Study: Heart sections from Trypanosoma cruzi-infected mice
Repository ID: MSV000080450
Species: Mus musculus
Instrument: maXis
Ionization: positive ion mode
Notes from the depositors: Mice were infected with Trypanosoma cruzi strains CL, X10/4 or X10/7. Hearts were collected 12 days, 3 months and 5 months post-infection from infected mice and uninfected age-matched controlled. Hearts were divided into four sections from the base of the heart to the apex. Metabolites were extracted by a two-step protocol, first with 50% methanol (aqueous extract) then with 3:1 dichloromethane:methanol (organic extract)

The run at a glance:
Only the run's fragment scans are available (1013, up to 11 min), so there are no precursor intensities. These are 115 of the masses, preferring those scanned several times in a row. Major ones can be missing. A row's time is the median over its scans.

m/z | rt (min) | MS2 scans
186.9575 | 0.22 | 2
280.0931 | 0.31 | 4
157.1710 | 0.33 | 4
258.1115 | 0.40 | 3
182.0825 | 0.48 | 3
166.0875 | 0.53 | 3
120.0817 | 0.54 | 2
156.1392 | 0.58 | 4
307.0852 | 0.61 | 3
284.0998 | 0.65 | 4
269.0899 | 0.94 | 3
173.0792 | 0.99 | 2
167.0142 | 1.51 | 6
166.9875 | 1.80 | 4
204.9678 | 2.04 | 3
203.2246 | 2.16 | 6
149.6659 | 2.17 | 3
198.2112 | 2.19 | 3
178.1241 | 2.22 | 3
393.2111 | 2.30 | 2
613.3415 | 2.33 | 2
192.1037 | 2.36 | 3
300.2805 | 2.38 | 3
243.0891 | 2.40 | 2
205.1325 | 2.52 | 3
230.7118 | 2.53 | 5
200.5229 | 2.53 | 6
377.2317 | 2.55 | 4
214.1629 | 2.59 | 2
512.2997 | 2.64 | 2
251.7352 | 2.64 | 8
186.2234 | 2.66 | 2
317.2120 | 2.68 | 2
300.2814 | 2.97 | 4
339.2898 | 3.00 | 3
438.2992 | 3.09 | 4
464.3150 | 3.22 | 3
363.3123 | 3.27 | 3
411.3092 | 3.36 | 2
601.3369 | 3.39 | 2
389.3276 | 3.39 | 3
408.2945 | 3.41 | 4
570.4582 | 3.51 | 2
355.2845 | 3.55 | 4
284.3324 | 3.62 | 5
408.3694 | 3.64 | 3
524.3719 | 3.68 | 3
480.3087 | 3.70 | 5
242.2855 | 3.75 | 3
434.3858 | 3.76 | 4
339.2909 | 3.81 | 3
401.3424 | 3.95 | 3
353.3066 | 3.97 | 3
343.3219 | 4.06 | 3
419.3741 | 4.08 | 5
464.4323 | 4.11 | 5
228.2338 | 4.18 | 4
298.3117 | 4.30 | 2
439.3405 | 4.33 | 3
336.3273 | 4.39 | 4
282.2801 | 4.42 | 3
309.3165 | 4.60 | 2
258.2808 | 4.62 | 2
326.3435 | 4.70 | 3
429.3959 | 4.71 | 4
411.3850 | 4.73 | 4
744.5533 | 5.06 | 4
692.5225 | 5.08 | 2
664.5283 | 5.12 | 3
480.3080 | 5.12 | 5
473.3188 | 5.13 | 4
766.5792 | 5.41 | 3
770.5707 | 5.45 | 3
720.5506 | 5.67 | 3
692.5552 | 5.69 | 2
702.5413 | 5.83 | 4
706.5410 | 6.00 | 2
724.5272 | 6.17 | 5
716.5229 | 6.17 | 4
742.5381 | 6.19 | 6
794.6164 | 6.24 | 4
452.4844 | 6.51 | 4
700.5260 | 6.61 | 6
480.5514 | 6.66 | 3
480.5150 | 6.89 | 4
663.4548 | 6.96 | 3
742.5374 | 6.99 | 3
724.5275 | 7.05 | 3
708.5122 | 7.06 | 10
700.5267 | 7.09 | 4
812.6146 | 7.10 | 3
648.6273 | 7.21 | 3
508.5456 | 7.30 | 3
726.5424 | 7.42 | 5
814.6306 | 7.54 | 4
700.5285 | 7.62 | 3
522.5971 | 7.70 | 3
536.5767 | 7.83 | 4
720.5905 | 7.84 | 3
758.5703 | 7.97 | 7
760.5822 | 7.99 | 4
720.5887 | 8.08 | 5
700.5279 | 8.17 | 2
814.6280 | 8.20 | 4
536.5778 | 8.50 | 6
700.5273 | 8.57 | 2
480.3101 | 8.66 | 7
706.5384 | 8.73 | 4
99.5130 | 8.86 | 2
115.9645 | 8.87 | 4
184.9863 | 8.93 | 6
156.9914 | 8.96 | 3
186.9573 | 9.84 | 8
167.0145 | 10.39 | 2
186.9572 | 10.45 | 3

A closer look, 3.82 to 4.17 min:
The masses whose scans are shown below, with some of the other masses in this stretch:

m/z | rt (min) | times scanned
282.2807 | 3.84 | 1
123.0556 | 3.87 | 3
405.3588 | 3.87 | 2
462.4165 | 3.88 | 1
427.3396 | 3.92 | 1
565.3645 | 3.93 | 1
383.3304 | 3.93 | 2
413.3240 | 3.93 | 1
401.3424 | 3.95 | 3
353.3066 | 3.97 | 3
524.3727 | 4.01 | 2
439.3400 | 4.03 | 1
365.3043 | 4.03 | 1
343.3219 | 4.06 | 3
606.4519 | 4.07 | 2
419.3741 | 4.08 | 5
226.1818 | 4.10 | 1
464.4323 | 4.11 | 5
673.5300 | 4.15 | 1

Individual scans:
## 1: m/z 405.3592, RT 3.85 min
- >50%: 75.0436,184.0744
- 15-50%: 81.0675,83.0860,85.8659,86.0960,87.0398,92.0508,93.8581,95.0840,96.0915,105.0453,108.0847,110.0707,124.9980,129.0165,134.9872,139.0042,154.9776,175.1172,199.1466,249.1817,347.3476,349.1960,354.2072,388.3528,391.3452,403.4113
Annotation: Fragments with one fitting formula: 86.0960 C5H12N+, 83.0860 C6H11+, 75.0436 C3H7O2+.

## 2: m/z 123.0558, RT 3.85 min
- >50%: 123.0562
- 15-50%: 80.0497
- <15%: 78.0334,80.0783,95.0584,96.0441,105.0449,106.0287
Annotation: Likely Nicotinamide, NC(=O)c1cccnc1 (C6H6N2O, [M+H]+).
Annotated peaks:
  78.0334 C5H4N+ (CH3NO lost)
  80.0497 C5H6N+ (HNCO lost)
  96.0441 C5H6NO+ (HCN lost)
  105.0449 C6H5N2+ (H2O lost)
  106.0287 C6H4NO+ (NH3 lost)
  123.0562 C6H7N2O+ (precursor)
Candidates for C6H6N2O [M+H]+, with the chance of each:
  Nicotinamide, NC(=O)c1cccnc1 (88%)
  something else (12%)

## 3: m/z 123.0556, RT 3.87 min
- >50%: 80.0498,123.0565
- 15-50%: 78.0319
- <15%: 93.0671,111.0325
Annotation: [M+H]+ of C6H6N2O; best candidate, uncertain: Nicotinamide, NC(=O)c1cccnc1.
Annotated peaks:
  80.0498 C5H6N+ (HNCO lost)
  123.0565 C6H7N2O+ (precursor)
Candidates for C6H6N2O [M+H]+, with the chance of each:
  Nicotinamide, NC(=O)c1cccnc1 (52%)
  Isonicotinamide, NC(=O)c1ccncc1 (9%)
  something else (39%)

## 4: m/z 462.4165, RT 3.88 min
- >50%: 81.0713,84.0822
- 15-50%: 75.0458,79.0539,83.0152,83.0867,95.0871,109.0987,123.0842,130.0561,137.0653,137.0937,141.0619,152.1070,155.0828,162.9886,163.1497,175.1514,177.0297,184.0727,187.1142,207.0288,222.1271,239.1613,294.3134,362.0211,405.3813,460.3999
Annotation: Fragments with one fitting formula: 163.1497 C12H19+, 95.0871 C7H11+, 84.0822 C5H10N+, 83.0867 C6H11+, 81.0713 C6H9+, 75.0458 C3H7O2+. Commonly read as 84.0822 (lysine or pipecolate immonium), though other structures fit.

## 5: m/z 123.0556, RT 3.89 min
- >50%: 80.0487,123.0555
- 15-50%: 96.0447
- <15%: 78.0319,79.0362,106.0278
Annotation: Likely Nicotinamide, NC(=O)c1cccnc1 (C6H6N2O, [M+H]+). Class: Pyridines and derivatives.
Annotated peaks:
  80.0487 C5H6N+ (HNCO lost)
  96.0447 C5H6NO+ (HCN lost)
  106.0278 C6H4NO+ (NH3 lost)
  123.0555 C6H7N2O+ (precursor)
Candidates for C6H6N2O [M+H]+, with the chance of each:
  Nicotinamide, NC(=O)c1cccnc1 (90%)
  something else (10%)

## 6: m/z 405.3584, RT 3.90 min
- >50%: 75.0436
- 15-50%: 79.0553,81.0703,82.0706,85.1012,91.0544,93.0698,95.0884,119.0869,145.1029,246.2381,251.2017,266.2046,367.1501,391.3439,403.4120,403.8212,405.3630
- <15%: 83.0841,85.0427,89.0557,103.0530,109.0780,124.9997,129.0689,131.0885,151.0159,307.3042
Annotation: Fragments with one fitting formula: 109.0780 C6H9N2+, 85.1012 C6H13+, 83.0841 C6H11+, 79.0553 C6H7+, 75.0436 C3H7O2+.

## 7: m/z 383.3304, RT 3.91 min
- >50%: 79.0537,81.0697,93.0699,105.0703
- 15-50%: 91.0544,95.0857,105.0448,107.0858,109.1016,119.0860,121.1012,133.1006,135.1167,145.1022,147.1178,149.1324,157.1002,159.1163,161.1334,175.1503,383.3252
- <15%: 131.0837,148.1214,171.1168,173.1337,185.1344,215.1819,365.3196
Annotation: Composition C27H43O+; not identified further.
Annotated peaks:
  79.0537 C6H7+
  81.0697 C6H9+
  91.0544 C7H7+
  93.0699 C7H9+
  95.0857 C7H11+
  105.0703 C8H9+
  107.0858 C8H11+
  109.1016 C8H13+
  119.0860 C9H11+
  121.1012 C9H13+
  133.1006 C10H13+
  135.1167 C10H15+
  145.1022 C11H13+
  147.1178 C11H15+
  149.1324 C11H17+
  157.1002 C12H13+
  159.1163 C12H15+
  161.1334 C12H17+
  171.1168 C13H15+
  173.1337 C13H17+
  175.1503 C13H19+
  185.1344 C14H17+ (C13H26O lost)
  215.1819 C16H23+ (C11H20O lost)
  365.3196 C27H41+ (H2O lost)

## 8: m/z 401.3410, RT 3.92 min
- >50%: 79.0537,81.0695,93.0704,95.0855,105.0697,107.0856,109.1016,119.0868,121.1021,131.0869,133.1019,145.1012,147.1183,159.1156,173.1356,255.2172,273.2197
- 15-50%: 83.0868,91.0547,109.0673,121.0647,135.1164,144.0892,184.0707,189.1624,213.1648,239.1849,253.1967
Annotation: Fragments with one fitting formula: 133.1019 C10H13+, 121.1021 C9H13+, 83.0868 C6H11+. Ranked ion formulas (unconfirmed): C22H45N2O4+, score 0.20.

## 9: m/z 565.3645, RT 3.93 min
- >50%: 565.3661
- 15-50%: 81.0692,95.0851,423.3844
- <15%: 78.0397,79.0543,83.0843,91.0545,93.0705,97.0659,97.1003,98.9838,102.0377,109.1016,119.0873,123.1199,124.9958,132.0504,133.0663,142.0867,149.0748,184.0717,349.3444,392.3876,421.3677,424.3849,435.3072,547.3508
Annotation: Ion C29H54N2NaO5S+, likely [M+Na]+ of C29H54N2O5S; structure open. Another ion of the same compound would help confirm this.
Annotated peaks:
  79.0543 C6H7+
  83.0843 C6H11+
  91.0545 C7H7+
  93.0705 C7H9+
  97.0659 C6H9O+
  97.1003 C7H13+
  102.0377 C4H8NS+
  109.1016 C8H13+
  133.0663 C9H9O+
  142.0867 C7H12NO2+
  149.0748 C5H13N2OS+
  547.3508 C29H52N2NaO4S+ (H2O lost)
  565.3661 C29H54N2NaO5S+ (precursor)

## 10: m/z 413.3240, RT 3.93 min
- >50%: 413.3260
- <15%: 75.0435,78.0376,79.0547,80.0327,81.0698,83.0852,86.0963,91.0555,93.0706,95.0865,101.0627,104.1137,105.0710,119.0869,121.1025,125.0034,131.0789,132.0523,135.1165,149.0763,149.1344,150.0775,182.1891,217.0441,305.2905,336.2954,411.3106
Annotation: Fragments with one fitting formula: 149.1344 C11H17+, 121.1025 C9H13+, 95.0865 C7H11+, 93.0706 C7H9+, 86.0963 C5H12N+, 83.0852 C6H11+, 75.0435 C3H7O2+.

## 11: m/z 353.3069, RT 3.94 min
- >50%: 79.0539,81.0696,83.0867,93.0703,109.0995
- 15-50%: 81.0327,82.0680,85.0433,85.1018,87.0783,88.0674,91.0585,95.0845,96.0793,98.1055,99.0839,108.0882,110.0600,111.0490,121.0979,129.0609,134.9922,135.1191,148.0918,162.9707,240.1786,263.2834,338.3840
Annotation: Ion formula probably C22H41O3+. This scan alone may not settle the call.

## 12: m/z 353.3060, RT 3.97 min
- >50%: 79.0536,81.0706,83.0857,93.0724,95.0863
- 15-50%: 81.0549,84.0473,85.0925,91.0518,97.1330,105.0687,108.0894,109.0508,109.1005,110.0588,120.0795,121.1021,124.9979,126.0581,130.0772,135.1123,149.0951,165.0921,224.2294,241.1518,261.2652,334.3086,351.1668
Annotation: Fragments with one fitting formula: 121.1021 C9H13+, 95.0863 C7H11+, 83.0857 C6H11+, 81.0706 C6H9+.

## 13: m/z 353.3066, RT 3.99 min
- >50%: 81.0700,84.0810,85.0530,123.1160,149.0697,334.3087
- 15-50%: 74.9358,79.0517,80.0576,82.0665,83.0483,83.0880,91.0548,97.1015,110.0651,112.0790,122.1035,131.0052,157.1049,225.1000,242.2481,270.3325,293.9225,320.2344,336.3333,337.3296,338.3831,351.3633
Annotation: Fragments with one fitting formula: 97.1015 C7H13+, 84.0810 C5H10N+, 82.0665 C5H8N+. Commonly read as 84.0810 (lysine or pipecolate immonium), though other structures fit.

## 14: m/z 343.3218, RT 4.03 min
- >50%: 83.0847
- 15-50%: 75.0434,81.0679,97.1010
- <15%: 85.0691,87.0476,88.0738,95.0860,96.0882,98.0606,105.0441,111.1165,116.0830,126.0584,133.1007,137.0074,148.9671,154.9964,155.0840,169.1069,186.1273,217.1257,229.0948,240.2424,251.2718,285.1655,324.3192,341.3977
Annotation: Tentatively the lipid MG O-18:1 (C21H42O3, [M+H]+).
Annotated peaks:
  75.0434 C3H7O2+
  83.0847 C6H11+
  95.0860 C7H11+
  97.1010 C7H13+
  111.1165 C8H15+
  133.1007 C10H13+
  251.2718 C18H35+ (C3H8O3 lost)

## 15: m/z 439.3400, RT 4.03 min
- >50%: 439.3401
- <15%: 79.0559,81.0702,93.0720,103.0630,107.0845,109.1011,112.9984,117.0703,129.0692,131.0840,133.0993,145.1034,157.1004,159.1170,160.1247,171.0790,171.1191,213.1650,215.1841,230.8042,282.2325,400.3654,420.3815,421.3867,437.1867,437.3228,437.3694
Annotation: Fragments with one fitting formula: 79.0559 C6H7+.

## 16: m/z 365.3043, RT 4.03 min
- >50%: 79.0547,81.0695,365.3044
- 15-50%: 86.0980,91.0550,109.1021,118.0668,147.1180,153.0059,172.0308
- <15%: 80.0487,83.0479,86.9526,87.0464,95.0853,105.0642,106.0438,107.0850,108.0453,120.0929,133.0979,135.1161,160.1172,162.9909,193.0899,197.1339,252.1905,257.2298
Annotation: Comes out with scan 14, and together they fit one molecule, C21H42O3, as [M+H]+ there and [M+Na]+ here. Going by this scan only: Fragments with one fitting formula: 109.1021 C8H13+, 105.0642 C3H9N2O2+, 86.0980 C5H12N+. Commonly read as 86.0980 (leucine or isoleucine immonium), though other structures fit.

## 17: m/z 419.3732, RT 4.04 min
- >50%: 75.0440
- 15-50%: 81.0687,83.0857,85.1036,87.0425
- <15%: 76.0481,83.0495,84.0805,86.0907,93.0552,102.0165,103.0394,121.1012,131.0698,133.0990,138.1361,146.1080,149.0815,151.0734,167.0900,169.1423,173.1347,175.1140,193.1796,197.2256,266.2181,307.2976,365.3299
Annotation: [M+H]+ of C24H50O5; a weak lead is 3-(2-hydroxy-3-octadecoxypropoxy)propane-1,2-diol, CCCCCCCCCCCCCCCCCCOCC(O)COCC(O)CO or something close to it. Class: Glycerolipids. This scan alone may not settle the call.
Annotated peaks:
  75.0440 C3H7O2+
  81.0687 C6H9+
  83.0857 C6H11+
  87.0425 C4H7O2+
  93.0552 C3H9O3+
  121.1012 C9H13+
  131.0698 C6H11O3+
  149.0815 C6H13O4+
  167.0900 C6H15O5+
  307.2976 C21H39O+
Candidates for C24H50O5 [M+H]+, with the chance of each:
  3-(2-hydroxy-3-octadecoxypropoxy)propane-1,2-diol, CCCCCCCCCCCCCCCCCCOCC(O)COCC(O)CO (17%)
  CC(C)CCCCCCCCCCCCCCCOCC(O)COCC(O)CO (6%)
  something else (77%)

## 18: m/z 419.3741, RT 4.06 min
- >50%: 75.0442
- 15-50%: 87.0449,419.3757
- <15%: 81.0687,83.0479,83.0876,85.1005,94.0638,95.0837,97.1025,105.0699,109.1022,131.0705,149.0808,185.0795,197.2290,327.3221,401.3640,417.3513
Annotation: [M+H]+ of C24H50O5; a weak lead is 3-(2-hydroxy-3-octadecoxypropoxy)propane-1,2-diol, CCCCCCCCCCCCCCCCCCOCC(O)COCC(O)CO or something close to it.
Annotated peaks:
  75.0442 C3H7O2+
  81.0687 C6H9+
  85.1005 C6H13+
  87.0449 C4H7O2+
  97.1025 C7H13+
  105.0699 C8H9+
  131.0705 C6H11O3+
  149.0808 C6H13O4+
  419.3757 C24H51O5+ (precursor)
Candidates for C24H50O5 [M+H]+, with the chance of each:
  3-(2-hydroxy-3-octadecoxypropoxy)propane-1,2-diol, CCCCCCCCCCCCCCCCCCOCC(O)COCC(O)CO (18%)
  CC(C)CCCCCCCCCCCCCCCOCC(O)COCC(O)CO (7%)
  something else (75%)

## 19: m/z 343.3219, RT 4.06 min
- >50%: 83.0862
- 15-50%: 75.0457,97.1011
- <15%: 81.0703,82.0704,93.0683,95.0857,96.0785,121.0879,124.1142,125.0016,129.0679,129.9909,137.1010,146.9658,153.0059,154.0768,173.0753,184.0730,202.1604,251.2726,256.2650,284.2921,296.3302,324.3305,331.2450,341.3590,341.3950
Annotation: Ion C21H43O3+, likely [M+H]+ of C21H42O3; structure open.
Annotated peaks:
  75.0457 C3H7O2+
  81.0703 C6H9+
  83.0862 C6H11+
  93.0683 C7H9+
  95.0857 C7H11+
  97.1011 C7H13+
  121.0879 C5H13O3+
  251.2726 C18H35+ (C3H8O3 lost)

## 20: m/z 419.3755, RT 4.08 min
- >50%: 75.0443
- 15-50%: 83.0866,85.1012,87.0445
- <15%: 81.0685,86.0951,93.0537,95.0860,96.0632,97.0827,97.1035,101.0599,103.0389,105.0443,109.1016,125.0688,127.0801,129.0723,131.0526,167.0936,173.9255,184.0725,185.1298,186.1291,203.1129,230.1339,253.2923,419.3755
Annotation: [M+H]+ of C24H50O5; a weak lead is 3-(2-hydroxy-3-octadecoxypropoxy)propane-1,2-diol, CCCCCCCCCCCCCCCCCCOCC(O)COCC(O)CO or something close to it. This scan alone may not settle the call.
Annotated peaks:
  75.0443 C3H7O2+
  81.0685 C6H9+
  83.0866 C6H11+
  85.1012 C6H13+
  87.0445 C4H7O2+
  93.0537 C3H9O3+
  95.0860 C7H11+
  101.0599 C5H9O2+
  109.1016 C8H13+
  167.0936 C6H15O5+
  253.2923 C18H37+ (C6H14O5 lost)
  419.3755 C24H51O5+ (precursor)
Candidates for C24H50O5 [M+H]+, with the chance of each:
  3-(2-hydroxy-3-octadecoxypropoxy)propane-1,2-diol, CCCCCCCCCCCCCCCCCCOCC(O)COCC(O)CO (17%)
  CC(C)CCCCCCCCCCCCCCCOCC(O)COCC(O)CO (6%)
  something else (77%)

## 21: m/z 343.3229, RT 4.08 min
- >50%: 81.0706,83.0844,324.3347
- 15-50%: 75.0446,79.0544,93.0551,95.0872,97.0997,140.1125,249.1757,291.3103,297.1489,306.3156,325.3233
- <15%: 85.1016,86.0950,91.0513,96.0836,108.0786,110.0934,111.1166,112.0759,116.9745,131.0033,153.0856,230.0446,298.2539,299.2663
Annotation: Fragments with one fitting formula: 111.1166 C8H15+, 97.0997 C7H13+, 95.0872 C7H11+, 86.0950 C5H12N+, 85.1016 C6H13+, 83.0844 C6H11+, 81.0706 C6H9+, 75.0446 C3H7O2+.

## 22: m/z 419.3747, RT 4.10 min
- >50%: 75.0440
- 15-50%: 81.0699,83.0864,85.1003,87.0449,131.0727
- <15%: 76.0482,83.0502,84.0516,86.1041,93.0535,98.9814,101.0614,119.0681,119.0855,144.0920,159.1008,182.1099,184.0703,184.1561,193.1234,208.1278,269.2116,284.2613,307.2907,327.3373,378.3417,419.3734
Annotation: [M+H]+ of C24H50O5; a weak lead is 3-(2-hydroxy-3-octadecoxypropoxy)propane-1,2-diol, CCCCCCCCCCCCCCCCCCOCC(O)COCC(O)CO or something close to it. This scan alone may not settle the call.
Annotated peaks:
  75.0440 C3H7O2+
  81.0699 C6H9+
  83.0502 C5H7O+
  83.0864 C6H11+
  85.1003 C6H13+
  87.0449 C4H7O2+
  101.0614 C5H9O2+
  119.0855 C9H11+
  159.1008 C8H15O3+
  419.3734 C24H51O5+ (precursor)
Candidates for C24H50O5 [M+H]+, with the chance of each:
  3-(2-hydroxy-3-octadecoxypropoxy)propane-1,2-diol, CCCCCCCCCCCCCCCCCCOCC(O)COCC(O)CO (17%)
  CC(C)CCCCCCCCCCCCCCCOCC(O)COCC(O)CO (6%)
  something else (77%)

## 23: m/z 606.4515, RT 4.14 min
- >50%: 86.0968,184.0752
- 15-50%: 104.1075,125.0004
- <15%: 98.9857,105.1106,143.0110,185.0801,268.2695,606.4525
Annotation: [M+H]+ of LPC 24:1, C32H64NO7P (rule-based lipid annotation).
Annotated peaks:
  86.0968 C5H12N+
  98.9857 H4O4P+
  104.1075 C5H14NO+
  143.0110 C2H8O5P+
  606.4525 C32H65NO7P+ (precursor)

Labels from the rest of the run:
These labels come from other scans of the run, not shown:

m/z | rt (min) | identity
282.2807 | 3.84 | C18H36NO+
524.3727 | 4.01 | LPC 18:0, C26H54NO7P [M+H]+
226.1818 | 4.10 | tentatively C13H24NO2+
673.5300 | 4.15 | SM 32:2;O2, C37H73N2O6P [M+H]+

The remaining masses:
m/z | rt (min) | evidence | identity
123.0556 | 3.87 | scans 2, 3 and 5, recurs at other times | likely Nicotinamide, C6H6N2O [M+H]+ (perhaps background, or a peak's tail)
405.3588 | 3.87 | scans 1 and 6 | unassigned
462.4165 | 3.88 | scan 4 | unassigned
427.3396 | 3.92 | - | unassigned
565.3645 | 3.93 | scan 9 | probably C29H54N2O5S [M+Na]+
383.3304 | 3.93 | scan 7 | C27H43O+
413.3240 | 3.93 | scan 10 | unassigned
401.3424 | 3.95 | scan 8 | unassigned
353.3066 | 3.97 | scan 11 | tentatively C22H41O3+
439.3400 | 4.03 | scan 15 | unassigned
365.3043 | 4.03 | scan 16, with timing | probably [M+Na]+ of the molecule that gives 343.3219 (tentatively MG O-18:1)
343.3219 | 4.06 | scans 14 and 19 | tentatively MG O-18:1, C21H42O3 [M+H]+
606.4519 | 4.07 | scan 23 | LPC 24:1, C32H64NO7P [M+H]+
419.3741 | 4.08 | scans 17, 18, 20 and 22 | tentatively 3-(2-hydroxy-3-octadecoxypropoxy)propane-1,2-diol or an isomer, C24H50O5 [M+H]+, usually a lab contaminant
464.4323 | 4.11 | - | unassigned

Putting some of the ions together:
- At 4.06 min, 2 masses probably come from one molecule, tentatively MG O-18:1 (C21H42O3): 343.3219 [M+H]+ and 365.3043 [M+Na]+.